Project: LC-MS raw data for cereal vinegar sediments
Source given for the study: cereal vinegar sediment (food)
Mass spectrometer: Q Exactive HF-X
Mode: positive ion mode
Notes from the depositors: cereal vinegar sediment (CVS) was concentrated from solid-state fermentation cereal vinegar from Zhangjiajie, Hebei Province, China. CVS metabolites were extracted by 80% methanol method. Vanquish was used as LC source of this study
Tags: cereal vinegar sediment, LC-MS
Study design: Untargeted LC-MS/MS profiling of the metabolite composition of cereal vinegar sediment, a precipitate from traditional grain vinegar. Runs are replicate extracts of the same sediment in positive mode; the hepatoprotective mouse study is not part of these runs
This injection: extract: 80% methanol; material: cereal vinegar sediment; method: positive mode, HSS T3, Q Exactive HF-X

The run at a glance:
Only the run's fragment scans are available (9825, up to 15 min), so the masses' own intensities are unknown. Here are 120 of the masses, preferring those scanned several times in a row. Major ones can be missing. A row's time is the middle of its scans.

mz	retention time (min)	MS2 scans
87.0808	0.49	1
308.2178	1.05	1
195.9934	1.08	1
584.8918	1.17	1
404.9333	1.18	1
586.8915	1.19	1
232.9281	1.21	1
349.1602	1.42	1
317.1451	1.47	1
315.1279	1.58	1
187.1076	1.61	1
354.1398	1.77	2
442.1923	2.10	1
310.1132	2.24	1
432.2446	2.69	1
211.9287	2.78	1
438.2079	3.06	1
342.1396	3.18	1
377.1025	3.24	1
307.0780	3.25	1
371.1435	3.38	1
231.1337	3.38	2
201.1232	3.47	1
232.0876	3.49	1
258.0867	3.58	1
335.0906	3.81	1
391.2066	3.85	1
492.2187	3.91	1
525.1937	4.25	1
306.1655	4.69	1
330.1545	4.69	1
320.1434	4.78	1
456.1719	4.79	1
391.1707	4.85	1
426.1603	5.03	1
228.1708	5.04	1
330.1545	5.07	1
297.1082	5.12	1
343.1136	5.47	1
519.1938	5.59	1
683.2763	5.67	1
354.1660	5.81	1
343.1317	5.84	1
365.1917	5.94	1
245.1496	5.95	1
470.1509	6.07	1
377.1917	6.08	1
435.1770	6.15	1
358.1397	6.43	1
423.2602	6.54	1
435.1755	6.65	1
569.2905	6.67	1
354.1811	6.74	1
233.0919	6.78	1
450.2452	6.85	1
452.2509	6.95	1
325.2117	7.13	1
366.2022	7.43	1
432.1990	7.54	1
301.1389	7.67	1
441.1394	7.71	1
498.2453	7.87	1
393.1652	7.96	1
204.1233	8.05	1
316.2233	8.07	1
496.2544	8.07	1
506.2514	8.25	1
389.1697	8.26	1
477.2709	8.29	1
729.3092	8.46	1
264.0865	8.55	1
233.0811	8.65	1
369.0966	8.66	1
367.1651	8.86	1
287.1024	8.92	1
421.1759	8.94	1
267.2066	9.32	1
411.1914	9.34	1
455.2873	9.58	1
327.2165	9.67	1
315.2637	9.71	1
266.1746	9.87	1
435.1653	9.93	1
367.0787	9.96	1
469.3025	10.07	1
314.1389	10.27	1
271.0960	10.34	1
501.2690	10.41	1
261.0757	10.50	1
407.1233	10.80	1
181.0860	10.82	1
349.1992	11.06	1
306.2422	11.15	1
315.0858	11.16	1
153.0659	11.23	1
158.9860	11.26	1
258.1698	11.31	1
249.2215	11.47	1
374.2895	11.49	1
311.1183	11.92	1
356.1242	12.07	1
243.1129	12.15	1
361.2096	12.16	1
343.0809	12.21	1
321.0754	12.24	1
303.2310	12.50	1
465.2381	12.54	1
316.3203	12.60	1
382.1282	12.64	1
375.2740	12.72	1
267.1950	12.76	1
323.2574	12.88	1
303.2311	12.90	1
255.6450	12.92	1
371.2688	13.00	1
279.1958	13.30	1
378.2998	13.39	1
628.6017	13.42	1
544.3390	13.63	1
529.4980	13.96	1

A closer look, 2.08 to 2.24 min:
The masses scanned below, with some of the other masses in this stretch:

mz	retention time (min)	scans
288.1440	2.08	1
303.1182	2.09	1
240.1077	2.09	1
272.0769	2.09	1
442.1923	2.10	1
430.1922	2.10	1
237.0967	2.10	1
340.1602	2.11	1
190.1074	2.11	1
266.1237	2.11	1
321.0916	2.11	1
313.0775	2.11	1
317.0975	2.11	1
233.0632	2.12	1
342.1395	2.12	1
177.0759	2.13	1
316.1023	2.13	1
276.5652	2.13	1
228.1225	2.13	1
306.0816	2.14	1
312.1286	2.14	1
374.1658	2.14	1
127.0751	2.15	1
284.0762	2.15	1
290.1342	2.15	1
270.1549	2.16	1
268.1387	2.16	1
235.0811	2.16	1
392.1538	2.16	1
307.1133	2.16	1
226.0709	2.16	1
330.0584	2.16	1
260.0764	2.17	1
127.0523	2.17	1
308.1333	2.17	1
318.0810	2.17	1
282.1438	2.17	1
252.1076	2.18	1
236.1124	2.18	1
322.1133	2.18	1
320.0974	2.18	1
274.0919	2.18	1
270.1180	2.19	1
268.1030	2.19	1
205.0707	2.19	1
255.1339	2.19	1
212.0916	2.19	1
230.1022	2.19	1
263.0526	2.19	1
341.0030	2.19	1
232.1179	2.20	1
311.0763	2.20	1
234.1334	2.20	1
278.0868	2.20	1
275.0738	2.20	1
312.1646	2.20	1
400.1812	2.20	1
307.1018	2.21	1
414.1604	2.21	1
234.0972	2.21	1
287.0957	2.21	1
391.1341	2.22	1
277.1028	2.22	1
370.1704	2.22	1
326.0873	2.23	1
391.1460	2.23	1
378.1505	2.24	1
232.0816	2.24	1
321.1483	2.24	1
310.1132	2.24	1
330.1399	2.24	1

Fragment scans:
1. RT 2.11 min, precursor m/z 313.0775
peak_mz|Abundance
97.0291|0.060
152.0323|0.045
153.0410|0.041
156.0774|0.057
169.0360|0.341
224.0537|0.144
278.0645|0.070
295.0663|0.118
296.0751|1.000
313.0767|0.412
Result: Fragments with one fitting formula: 156.0774 C6H10N3O2+, 97.0291 C5H5O2+. Formula candidates: C11H21O6S2+, score 0.18. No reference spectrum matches.

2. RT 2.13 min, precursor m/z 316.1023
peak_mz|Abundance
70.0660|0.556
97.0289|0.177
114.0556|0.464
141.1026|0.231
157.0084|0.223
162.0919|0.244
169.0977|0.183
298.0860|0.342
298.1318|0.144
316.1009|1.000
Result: Fragments with one fitting formula: 169.0977 C8H13N2O2+, 141.1026 C7H13N2O+, 114.0556 C5H8NO2+, 97.0289 C5H5O2+, 70.0660 C4H8N+. Formula: undetermined. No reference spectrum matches.

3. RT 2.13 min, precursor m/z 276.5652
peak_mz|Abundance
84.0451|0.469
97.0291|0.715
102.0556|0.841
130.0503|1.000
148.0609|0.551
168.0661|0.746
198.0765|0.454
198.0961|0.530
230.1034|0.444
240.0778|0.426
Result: Formula: undetermined. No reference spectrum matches.

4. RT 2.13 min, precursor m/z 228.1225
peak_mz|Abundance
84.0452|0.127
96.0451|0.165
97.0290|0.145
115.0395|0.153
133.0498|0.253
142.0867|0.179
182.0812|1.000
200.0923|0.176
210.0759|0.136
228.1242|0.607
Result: Ion formula C11H18NO4+; adduct and structure open. Estimated probability 0.99.
Annotated peaks: m/z 84.0452 C4H6NO+ (loss of C7H12O3); m/z 96.0451 C5H6NO+ (loss of C6H12O3); m/z 97.0290 C5H5O2+ (loss of C6H13NO2); m/z 115.0395 C5H7O3+ (loss of C6H11NO); m/z 133.0498 C5H9O4+ (loss of C6H9N); m/z 142.0867 C7H12NO2+ (loss of C4H6O2); m/z 182.0812 C9H12NO3+ (loss of C2H6O); m/z 200.0923 C9H14NO4+ (loss of C2H4); m/z 228.1242 C11H18NO4+ (precursor)

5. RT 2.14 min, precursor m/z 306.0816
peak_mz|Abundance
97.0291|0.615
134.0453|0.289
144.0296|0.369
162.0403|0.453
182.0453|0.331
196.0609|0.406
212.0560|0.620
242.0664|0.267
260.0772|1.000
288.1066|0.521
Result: Ion formula probably C11H16NO9+. Estimated probability 0.84.
Annotated peaks: m/z 97.0291 C5H5O2+; m/z 134.0453 C4H8NO4+ (loss of C7H8O5); m/z 144.0296 C5H6NO4+ (loss of C6H10O5); m/z 162.0403 C5H8NO5+ (loss of C6H8O4); m/z 182.0453 C8H8NO4+ (loss of C3H8O5); m/z 196.0609 C9H10NO4+ (loss of C2H6O5); m/z 212.0560 C9H10NO5+ (loss of C2H6O4); m/z 242.0664 C10H12NO6+ (loss of CH2O2 + H2O); m/z 260.0772 C10H14NO7+ (loss of CH2O2)

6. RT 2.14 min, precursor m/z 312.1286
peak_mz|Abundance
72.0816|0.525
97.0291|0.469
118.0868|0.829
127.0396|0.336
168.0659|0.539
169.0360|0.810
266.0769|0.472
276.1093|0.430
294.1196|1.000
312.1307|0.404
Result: Losses from the precursor: H2O to 294.1196, 2 H2O to 276.1093. Fragments with one fitting formula: 127.0396 C6H7O3+, 118.0868 C5H12NO2+, 97.0291 C5H5O2+, 72.0816 C4H10N+. Formula: undetermined. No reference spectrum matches.

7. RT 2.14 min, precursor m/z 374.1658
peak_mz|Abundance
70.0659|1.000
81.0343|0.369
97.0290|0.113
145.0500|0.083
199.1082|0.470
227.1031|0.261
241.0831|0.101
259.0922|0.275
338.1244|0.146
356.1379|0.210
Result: Fragments with one fitting formula: 97.0290 C5H5O2+, 81.0343 C5H5O+, 70.0659 C4H8N+. Formula: undetermined. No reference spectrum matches.

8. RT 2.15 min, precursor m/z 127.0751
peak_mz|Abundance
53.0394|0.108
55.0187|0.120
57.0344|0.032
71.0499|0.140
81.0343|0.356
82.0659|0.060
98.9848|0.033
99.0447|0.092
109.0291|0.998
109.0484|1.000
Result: Ion formula probably C7H11O2+. This spectrum alone may not be enough to confirm it.

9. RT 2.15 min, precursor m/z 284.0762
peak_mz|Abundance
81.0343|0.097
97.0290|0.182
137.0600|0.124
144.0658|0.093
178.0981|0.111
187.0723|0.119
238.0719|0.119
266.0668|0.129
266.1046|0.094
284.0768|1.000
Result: Ion formula C12H14NO7+; adduct and structure open. This ion alone may not settle the call. Estimated probability 0.94.
Annotated peaks: m/z 81.0343 C5H5O+; m/z 97.0290 C5H5O2+ (loss of C7H9NO5); m/z 137.0600 C8H9O2+ (loss of C4H5NO5); m/z 144.0658 C6H10NO3+ (loss of C6H4O4); m/z 238.0719 C11H12NO5+ (loss of CH2O2); m/z 266.0668 C12H12NO6+ (loss of H2O); m/z 284.0768 C12H14NO7+ (precursor)

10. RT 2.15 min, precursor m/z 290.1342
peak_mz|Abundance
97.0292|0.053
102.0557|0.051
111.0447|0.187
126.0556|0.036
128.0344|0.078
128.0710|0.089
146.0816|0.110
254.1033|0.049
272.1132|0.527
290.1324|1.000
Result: Fragments with one fitting formula: 146.0816 C6H12NO3+, 128.0710 C6H10NO2+, 128.0344 C5H6NO3+, 126.0556 C6H8NO2+, 111.0447 C6H7O2+, 102.0557 C4H8NO2+, 97.0292 C5H5O2+. Formula: undetermined. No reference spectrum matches.

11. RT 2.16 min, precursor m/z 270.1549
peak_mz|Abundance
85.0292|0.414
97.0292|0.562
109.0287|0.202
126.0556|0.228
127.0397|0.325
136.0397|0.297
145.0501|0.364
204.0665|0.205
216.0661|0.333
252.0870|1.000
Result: Fragments with one fitting formula: 97.0292 C5H5O2+, 85.0292 C4H5O2+. Formula: undetermined. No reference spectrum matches.

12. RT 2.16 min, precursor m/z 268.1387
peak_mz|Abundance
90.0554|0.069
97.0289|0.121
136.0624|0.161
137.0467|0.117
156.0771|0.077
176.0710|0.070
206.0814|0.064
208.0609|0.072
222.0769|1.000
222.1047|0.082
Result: Ion formula probably C10H22NO7+. This ion alone may not settle the call.

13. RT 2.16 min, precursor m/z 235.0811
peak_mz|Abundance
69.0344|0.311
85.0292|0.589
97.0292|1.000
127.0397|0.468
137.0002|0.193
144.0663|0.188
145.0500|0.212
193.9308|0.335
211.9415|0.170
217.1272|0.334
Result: Ion formula probably C9H15O7+. Estimated probability 0.89.
Annotated peaks: m/z 69.0344 C4H5O+ (loss of C5H10O6); m/z 85.0292 C4H5O2+ (loss of C5H10O5); m/z 97.0292 C5H5O2+ (loss of C4H10O5); m/z 127.0397 C6H7O3+ (loss of C3H8O4); m/z 145.0500 C6H9O4+ (loss of C3H6O3)

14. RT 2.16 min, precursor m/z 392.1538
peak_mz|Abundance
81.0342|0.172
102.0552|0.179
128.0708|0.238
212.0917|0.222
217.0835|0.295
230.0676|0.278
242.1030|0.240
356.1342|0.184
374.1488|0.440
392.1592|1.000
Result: Losses from the precursor: 2 H2O to 356.1342, C6H12O6 to 212.0917. Fragments with one fitting formula: 128.0708 C6H10NO2+, 102.0552 C4H8NO2+, 81.0342 C5H5O+. Formula: undetermined. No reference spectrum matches.

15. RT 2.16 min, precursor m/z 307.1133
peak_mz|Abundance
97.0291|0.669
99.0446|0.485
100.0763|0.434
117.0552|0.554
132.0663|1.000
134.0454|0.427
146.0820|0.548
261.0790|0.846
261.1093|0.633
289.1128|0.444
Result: Ion C11H19N2O8+, likely [M+H]+ of C11H18N2O8; structure open. Estimated probability 0.90.
Annotated peaks: m/z 97.0291 C5H5O2+; m/z 99.0446 C5H7O2+; m/z 100.0763 C5H10NO+; m/z 117.0552 C5H9O3+ (loss of C6H10N2O5); m/z 132.0663 C5H10NO3+ (loss of C6H9NO5); m/z 134.0454 C4H8NO4+ (loss of C7H11NO4); m/z 146.0820 C6H12NO3+ (loss of C5H7NO5); m/z 261.1093 C10H17N2O6+ (loss of CH2O2)

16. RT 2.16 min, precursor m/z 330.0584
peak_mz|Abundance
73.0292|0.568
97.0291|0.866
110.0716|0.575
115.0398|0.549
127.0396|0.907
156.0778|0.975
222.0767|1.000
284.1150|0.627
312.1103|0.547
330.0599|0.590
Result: Fragments with one fitting formula: 156.0778 C6H10N3O2+, 127.0396 C6H7O3+, 115.0398 C5H7O3+, 110.0716 C5H8N3+, 97.0291 C5H5O2+, 73.0292 C3H5O2+. Formula: undetermined. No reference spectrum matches.

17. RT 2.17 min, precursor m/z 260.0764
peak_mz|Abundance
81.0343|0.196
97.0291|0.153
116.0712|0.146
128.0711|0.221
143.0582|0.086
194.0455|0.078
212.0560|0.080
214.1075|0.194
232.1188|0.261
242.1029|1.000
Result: Ion formula probably C10H14NO7+. This ion alone may not settle the call.

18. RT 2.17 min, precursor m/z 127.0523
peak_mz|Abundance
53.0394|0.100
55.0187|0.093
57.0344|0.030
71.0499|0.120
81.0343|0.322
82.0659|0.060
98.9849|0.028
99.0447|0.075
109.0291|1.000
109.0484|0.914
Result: Fragments with one fitting formula: 99.0447 C5H7O2+, 81.0343 C5H5O+, 71.0499 C4H7O+, 55.0187 C3H3O+, 53.0394 C4H5+. Formula: undetermined. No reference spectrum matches.

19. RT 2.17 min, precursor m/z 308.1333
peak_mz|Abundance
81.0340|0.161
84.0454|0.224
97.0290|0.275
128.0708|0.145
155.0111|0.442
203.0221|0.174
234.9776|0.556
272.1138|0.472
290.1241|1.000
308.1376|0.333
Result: Ion C12H22NO8+, likely [M+H]+ of C12H21NO8; structure open. Estimated probability 0.72.
Annotated peaks: m/z 81.0340 C5H5O+; m/z 84.0454 C4H6NO+; m/z 97.0290 C5H5O2+; m/z 128.0708 C6H10NO2+ (loss of C6H12O6); m/z 272.1138 C12H18NO6+ (loss of 2 H2O); m/z 290.1241 C12H20NO7+ (loss of H2O); m/z 308.1376 C12H22NO8+ (precursor)

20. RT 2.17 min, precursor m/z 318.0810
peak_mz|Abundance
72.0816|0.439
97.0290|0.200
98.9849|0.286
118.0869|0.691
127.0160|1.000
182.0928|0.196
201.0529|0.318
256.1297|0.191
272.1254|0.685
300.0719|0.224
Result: Losses from the precursor: H2O to 300.0719. Fragments with one fitting formula: 118.0869 C5H12NO2+, 97.0290 C5H5O2+, 72.0816 C4H10N+. Formula: undetermined. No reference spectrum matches.

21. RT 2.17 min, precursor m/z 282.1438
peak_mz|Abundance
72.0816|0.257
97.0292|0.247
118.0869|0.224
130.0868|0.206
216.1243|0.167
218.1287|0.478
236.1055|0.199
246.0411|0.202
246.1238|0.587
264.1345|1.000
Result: Losses from the precursor: H2O to 264.1345, 2 H2O to 246.1238, CH2O2 + H2O to 218.1287. Fragments with one fitting formula: 130.0868 C6H12NO2+, 118.0869 C5H12NO2+, 97.0292 C5H5O2+, 72.0816 C4H10N+. Formula: undetermined. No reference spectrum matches.

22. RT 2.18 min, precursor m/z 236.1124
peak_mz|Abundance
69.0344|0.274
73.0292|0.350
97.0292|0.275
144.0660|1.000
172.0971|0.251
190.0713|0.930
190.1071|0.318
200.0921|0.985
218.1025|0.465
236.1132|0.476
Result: Ion C9H18NO6+, likely [M+H]+ of C9H17NO6; structure open. Estimated probability 0.98.
Annotated peaks: m/z 69.0344 C4H5O+ (loss of C5H13NO5); m/z 73.0292 C3H5O2+ (loss of C6H13NO4); m/z 97.0292 C5H5O2+; m/z 144.0660 C6H10NO3+ (loss of C3H8O3); m/z 172.0971 C8H14NO3+ (loss of CH2O2 + H2O); m/z 190.0713 C7H12NO5+ (loss of C2H6O); m/z 200.0921 C9H14NO4+ (loss of 2 H2O); m/z 218.1025 C9H16NO5+ (loss of H2O); m/z 236.1132 C9H18NO6+ (precursor)

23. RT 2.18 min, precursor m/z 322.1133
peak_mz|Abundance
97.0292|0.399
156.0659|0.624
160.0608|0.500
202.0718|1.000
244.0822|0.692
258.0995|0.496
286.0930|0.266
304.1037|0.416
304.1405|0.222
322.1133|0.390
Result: Ion formula C12H20NO9+; adduct and structure open. Estimated probability 0.99. Class: Carboxylic acids and derivatives.
Annotated peaks: m/z 97.0292 C5H5O2+; m/z 156.0659 C7H10NO3+ (loss of C5H10O6); m/z 160.0608 C6H10NO4+ (loss of C6H10O5); m/z 202.0718 C8H12NO5+ (loss of C4H8O4); m/z 244.0822 C10H14NO6+ (loss of C2H6O3); m/z 286.0930 C12H16NO7+ (loss of 2 H2O); m/z 304.1037 C12H18NO8+ (loss of H2O); m/z 322.1133 C12H20NO9+ (precursor)

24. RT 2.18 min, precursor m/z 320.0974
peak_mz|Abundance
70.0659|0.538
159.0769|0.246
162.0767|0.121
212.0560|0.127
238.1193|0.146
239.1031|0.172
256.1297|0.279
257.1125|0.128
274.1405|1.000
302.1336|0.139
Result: Ion formula C12H18NO9+; adduct and structure open. This scan alone may not settle the call. Some main peaks are unassigned, so the spectrum may be mixed.

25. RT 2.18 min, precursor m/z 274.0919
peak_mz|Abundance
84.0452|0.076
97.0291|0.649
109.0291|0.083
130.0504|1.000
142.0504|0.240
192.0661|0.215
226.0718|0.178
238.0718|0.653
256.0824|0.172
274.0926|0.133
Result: Ion formula C11H16NO7+; adduct and structure open. Estimated probability 0.99. Class: Carboxylic acids and derivatives.
Annotated peaks: m/z 84.0452 C4H6NO+ (loss of C7H10O6); m/z 97.0291 C5H5O2+ (loss of C6H11NO5); m/z 109.0291 C6H5O2+ (loss of C5H11NO5); m/z 130.0504 C5H8NO3+ (loss of C6H8O4); m/z 142.0504 C6H8NO3+ (loss of C5H8O4); m/z 192.0661 C10H10NO3+; m/z 226.0718 C10H12NO5+ (loss of CH4O2); m/z 238.0718 C11H12NO5+ (loss of 2 H2O); m/z 256.0824 C11H14NO6+ (loss of H2O); m/z 274.0926 C11H16NO7+ (precursor)

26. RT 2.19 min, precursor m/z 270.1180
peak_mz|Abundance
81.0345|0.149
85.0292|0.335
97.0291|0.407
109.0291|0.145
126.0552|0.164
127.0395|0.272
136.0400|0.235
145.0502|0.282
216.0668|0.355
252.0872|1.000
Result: Ion formula C9H20NO8+; adduct and structure open. This ion alone may not settle the call. Estimated probability 0.97.
Annotated peaks: m/z 81.0345 C5H5O+; m/z 85.0292 C4H5O2+; m/z 97.0291 C5H5O2+; m/z 109.0291 C6H5O2+; m/z 126.0552 C6H8NO2+; m/z 127.0395 C6H7O3+; m/z 136.0400 C7H6NO2+; m/z 145.0502 C6H9O4+

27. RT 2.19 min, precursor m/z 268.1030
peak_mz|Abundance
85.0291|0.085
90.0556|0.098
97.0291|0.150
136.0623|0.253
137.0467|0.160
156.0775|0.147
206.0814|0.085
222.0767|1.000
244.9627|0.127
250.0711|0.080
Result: Ion formula probably C9H18NO8+. This ion alone may not settle the call.

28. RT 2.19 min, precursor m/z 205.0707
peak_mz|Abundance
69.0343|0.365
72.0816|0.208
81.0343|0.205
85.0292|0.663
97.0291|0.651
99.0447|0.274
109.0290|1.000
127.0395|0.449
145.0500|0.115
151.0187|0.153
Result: Ion formula C8H13O6+; adduct and structure open. Estimated probability 1.00.
Annotated peaks: m/z 69.0343 C4H5O+ (loss of C4H8O5); m/z 81.0343 C5H5O+ (loss of C3H8O5); m/z 85.0292 C4H5O2+ (loss of C4H8O4); m/z 97.0291 C5H5O2+ (loss of C3H8O4); m/z 99.0447 C5H7O2+ (loss of C3H6O4); m/z 109.0290 C6H5O2+; m/z 127.0395 C6H7O3+ (loss of C2H6O3); m/z 145.0500 C6H9O4+ (loss of C2H4O2)

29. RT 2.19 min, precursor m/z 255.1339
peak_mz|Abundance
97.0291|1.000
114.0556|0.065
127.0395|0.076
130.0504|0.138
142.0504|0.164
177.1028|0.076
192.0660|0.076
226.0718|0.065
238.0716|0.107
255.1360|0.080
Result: Ion formula C12H19N2O4+; adduct and structure open. Estimated probability 0.97.
Annotated peaks: m/z 97.0291 C5H5O2+ (loss of C7H14N2O2); m/z 114.0556 C5H8NO2+ (loss of C7H11NO2); m/z 127.0395 C6H7O3+ (loss of C6H12N2O); m/z 130.0504 C5H8NO3+ (loss of C7H11NO); m/z 142.0504 C6H8NO3+ (loss of C6H11NO); m/z 177.1028 C10H13N2O+ (loss of C2H6O3); m/z 192.0660 C10H10NO3+; m/z 255.1360 C12H19N2O4+ (precursor)

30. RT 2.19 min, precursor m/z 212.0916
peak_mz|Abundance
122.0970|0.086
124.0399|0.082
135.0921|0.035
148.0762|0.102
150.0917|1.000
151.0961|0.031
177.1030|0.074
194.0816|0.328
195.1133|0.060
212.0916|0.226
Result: Ion formula C10H14NO4+; adduct and structure open. Estimated probability 1.00.
Annotated peaks: m/z 122.0970 C8H12N+ (loss of C2H2O4); m/z 124.0399 C6H6NO2+ (loss of C4H8O2); m/z 148.0762 C9H10NO+ (loss of CH2O2 + H2O); m/z 150.0917 C9H12NO+ (loss of CH2O3); m/z 194.0816 C10H12NO3+ (loss of H2O); m/z 212.0916 C10H14NO4+ (precursor)

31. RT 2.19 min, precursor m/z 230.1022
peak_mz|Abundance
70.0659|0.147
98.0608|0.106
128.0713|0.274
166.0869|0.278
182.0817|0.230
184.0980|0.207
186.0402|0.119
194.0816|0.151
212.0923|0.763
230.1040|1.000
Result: Ion formula C10H16NO5+; adduct and structure open. Estimated probability 0.97.
Annotated peaks: m/z 70.0659 C4H8N+ (loss of C6H8O5); m/z 98.0608 C5H8NO+ (loss of C5H8O4); m/z 128.0713 C6H10NO2+ (loss of C4H6O3); m/z 166.0869 C9H12NO2+ (loss of CH2O2 + H2O); m/z 182.0817 C9H12NO3+ (loss of CH4O2); m/z 184.0980 C9H14NO3+ (loss of CH2O2); m/z 186.0402 C7H8NO5+ (loss of C3H8); m/z 194.0816 C10H12NO3+ (loss of 2 H2O); m/z 212.0923 C10H14NO4+ (loss of H2O); m/z 230.1040 C10H16NO5+ (precursor)

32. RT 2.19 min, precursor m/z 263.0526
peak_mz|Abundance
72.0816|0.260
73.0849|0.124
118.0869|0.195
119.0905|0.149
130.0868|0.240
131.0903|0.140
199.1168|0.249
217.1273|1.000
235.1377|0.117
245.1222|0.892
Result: Fragments with one fitting formula: 130.0868 C6H12NO2+. Formula: undetermined. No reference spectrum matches.

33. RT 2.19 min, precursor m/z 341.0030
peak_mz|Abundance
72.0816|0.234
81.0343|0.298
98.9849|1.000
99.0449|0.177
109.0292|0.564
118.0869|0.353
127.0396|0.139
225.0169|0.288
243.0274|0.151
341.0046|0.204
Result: Ion C6H15O12P2+, likely [M+H]+ of C6H14O12P2; structure open. Estimated probability 0.94. Class: Organooxygen compounds.
Structure candidates for C6H14O12P2 [M+H]+, most likely first: 1,6-di-O-phosphono-fructose, O=C(COP(=O)(O)O)C(O)C(O)C(O)COP(=O)(O)O 16%; Fosfructose, O=P(O)(O)OCC1OC(O)(COP(=O)(O)O)C(O)C1O 14%; 1D-Myo-inositol 1,3-bisphosphate, O=P(O)(O)OC1C(O)C(O)C(O)C(OP(=O)(O)O)C1O 9%; Glucose-1,6-diphosphate, O=P(O)(O)OCC1OC(OP(=O)(O)O)C(O)C(O)C1O 7%; O=P(O)(O)OCC1OC(O)C(OP(=O)(O)O)C(O)C1O (in silico) 4%; something else 50%
Annotated peaks: m/z 81.0343 C5H5O+; m/z 98.9849 H4O4P+; m/z 99.0449 C5H7O2+; m/z 109.0292 C6H5O2+; m/z 127.0396 C6H7O3+; m/z 243.0274 C6H12O8P+ (loss of H3PO4); m/z 341.0046 C6H15O12P2+ (precursor)

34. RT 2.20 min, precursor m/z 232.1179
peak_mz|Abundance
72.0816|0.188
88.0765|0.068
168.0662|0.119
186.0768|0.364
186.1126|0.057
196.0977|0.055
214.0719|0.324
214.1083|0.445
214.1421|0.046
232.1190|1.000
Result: Ion formula C10H18NO5+; adduct and structure open. Estimated probability 0.99.
Annotated peaks: m/z 72.0816 C4H10N+ (loss of C6H8O5); m/z 88.0765 C4H10NO+ (loss of C6H8O4); m/z 168.0662 C8H10NO3+; m/z 186.0768 C8H12NO4+ (loss of C2H6O); m/z 186.1126 C9H16NO3+ (loss of CH2O2); m/z 196.0977 C10H14NO3+ (loss of 2 H2O); m/z 214.1083 C10H16NO4+ (loss of H2O); m/z 232.1190 C10H18NO5+ (precursor)

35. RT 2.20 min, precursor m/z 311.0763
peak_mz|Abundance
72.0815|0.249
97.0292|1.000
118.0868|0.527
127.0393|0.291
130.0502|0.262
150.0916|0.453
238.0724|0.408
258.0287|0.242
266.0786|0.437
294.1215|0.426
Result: Fragments with one fitting formula: 130.0502 C5H8NO3+, 127.0393 C6H7O3+, 118.0868 C5H12NO2+, 97.0292 C5H5O2+, 72.0815 C4H10N+. Formula: undetermined. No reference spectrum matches.

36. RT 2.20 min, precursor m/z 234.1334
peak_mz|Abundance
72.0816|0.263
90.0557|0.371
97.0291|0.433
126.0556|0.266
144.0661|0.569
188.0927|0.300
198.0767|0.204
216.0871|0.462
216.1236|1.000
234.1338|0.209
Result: Ion formula C10H20NO5+; adduct and structure open. Estimated probability 0.98.
Annotated peaks: m/z 72.0816 C4H10N+ (loss of C6H10O5); m/z 90.0557 C3H8NO2+ (loss of C7H12O3); m/z 97.0291 C5H5O2+; m/z 126.0556 C6H8NO2+; m/z 144.0661 C6H10NO3+ (loss of C4H10O2); m/z 188.0927 C8H14NO4+ (loss of C2H6O); m/z 216.1236 C10H18NO4+ (loss of H2O); m/z 234.1338 C10H20NO5+ (precursor)

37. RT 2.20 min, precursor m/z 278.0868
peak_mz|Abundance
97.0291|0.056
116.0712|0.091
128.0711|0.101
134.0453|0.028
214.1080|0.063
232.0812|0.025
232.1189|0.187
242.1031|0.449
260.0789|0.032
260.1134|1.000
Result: Ion formula probably C10H16NO8+. Some main peaks are unassigned, so the spectrum may be mixed.

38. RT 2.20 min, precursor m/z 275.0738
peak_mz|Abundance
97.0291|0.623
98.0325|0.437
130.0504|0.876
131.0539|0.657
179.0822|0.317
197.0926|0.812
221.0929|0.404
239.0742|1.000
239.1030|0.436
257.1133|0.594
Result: Fragments with one fitting formula: 130.0504 C5H8NO3+, 97.0291 C5H5O2+. Formula: undetermined. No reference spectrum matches.

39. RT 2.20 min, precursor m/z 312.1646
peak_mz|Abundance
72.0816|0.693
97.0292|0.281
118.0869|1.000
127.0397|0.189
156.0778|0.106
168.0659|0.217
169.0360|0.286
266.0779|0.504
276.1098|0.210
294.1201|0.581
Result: Fragments with one fitting formula: 156.0778 C6H10N3O2+, 127.0397 C6H7O3+, 118.0869 C5H12NO2+, 97.0292 C5H5O2+, 72.0816 C4H10N+. Formula: undetermined. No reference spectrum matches.

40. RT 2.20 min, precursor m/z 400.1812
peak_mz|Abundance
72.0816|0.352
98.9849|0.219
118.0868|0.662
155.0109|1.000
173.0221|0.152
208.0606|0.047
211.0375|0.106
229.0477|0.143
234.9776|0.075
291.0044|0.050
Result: Fragments with one fitting formula: 118.0868 C5H12NO2+, 72.0816 C4H10N+. Formula: undetermined. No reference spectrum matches.

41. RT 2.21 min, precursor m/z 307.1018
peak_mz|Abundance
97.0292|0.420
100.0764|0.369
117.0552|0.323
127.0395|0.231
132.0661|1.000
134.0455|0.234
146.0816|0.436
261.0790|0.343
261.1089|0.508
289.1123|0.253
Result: Losses from the precursor: C6H12O6 to 127.0395. Fragments with one fitting formula: 146.0816 C6H12NO3+, 132.0661 C5H10NO3+, 127.0395 C6H7O3+, 117.0552 C5H9O3+, 100.0764 C5H10NO+, 97.0292 C5H5O2+. Formula: undetermined. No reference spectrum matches.

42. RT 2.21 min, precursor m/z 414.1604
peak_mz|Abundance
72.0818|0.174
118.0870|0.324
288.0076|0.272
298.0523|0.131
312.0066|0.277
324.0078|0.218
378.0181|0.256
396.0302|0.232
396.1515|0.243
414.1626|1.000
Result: Losses from the precursor: H2O to 396.1515. Fragments with one fitting formula: 118.0870 C5H12NO2+. Formula: undetermined. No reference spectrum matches.

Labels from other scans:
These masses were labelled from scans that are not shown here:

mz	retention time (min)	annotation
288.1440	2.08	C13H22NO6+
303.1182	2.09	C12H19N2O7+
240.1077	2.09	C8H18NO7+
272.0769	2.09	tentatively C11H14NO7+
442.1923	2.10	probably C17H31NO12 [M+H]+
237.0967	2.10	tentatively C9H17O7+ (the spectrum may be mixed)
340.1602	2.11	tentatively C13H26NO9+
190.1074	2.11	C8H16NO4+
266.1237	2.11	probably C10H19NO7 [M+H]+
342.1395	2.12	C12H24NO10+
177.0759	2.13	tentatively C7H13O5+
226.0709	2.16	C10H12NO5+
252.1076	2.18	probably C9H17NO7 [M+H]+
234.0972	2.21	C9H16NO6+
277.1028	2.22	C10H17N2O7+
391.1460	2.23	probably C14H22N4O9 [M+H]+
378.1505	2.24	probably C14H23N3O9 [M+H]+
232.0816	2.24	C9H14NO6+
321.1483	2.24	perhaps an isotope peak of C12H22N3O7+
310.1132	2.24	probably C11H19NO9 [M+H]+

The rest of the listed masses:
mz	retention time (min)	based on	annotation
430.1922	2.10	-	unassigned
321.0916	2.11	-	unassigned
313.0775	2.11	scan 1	unassigned
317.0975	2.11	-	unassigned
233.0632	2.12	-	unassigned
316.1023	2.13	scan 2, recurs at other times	unassigned (perhaps background, or a peak's tail)
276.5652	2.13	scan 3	unassigned
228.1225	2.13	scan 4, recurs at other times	C11H18NO4+ (perhaps background, or a peak's tail)
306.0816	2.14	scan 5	tentatively C11H16NO9+
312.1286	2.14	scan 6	unassigned
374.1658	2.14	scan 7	unassigned
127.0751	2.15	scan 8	tentatively C7H11O2+
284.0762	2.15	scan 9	probably C12H14NO7+
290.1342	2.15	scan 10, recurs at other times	unassigned (perhaps background, or a peak's tail)
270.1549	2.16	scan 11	unassigned
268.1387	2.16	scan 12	tentatively C10H22NO7+
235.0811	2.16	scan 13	tentatively C9H15O7+
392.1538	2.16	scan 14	unassigned
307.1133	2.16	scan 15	probably C11H18N2O8 [M+H]+
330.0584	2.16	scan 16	unassigned
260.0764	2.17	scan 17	tentatively C10H14NO7+
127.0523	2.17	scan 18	unassigned
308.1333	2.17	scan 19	probably C12H21NO8 [M+H]+
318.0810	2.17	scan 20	unassigned
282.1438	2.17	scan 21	unassigned
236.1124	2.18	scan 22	probably C9H17NO6 [M+H]+
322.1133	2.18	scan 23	C12H20NO9+
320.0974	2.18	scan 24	probably C12H18NO9+ (the spectrum may be mixed)
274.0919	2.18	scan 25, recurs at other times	C11H16NO7+ (perhaps background, or a peak's tail)
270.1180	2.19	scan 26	probably C9H20NO8+
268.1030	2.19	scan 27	tentatively C9H18NO8+
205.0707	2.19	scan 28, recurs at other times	C8H13O6+ (perhaps background, or a peak's tail)
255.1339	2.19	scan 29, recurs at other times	C12H19N2O4+ (perhaps background, or a peak's tail)
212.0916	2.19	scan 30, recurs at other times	C10H14NO4+ (perhaps background, or a peak's tail)
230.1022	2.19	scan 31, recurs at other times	C10H16NO5+ (perhaps background, or a peak's tail)
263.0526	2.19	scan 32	unassigned
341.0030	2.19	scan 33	probably C6H14O12P2 [M+H]+
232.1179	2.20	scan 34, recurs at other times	C10H18NO5+ (perhaps background, or a peak's tail)
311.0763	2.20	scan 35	unassigned
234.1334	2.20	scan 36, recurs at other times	C10H20NO5+ (perhaps background, or a peak's tail)
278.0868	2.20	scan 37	tentatively C10H16NO8+ (the spectrum may be mixed)
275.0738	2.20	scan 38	unassigned
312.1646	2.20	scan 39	unassigned
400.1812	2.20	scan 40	unassigned
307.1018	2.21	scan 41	unassigned
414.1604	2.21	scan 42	unassigned
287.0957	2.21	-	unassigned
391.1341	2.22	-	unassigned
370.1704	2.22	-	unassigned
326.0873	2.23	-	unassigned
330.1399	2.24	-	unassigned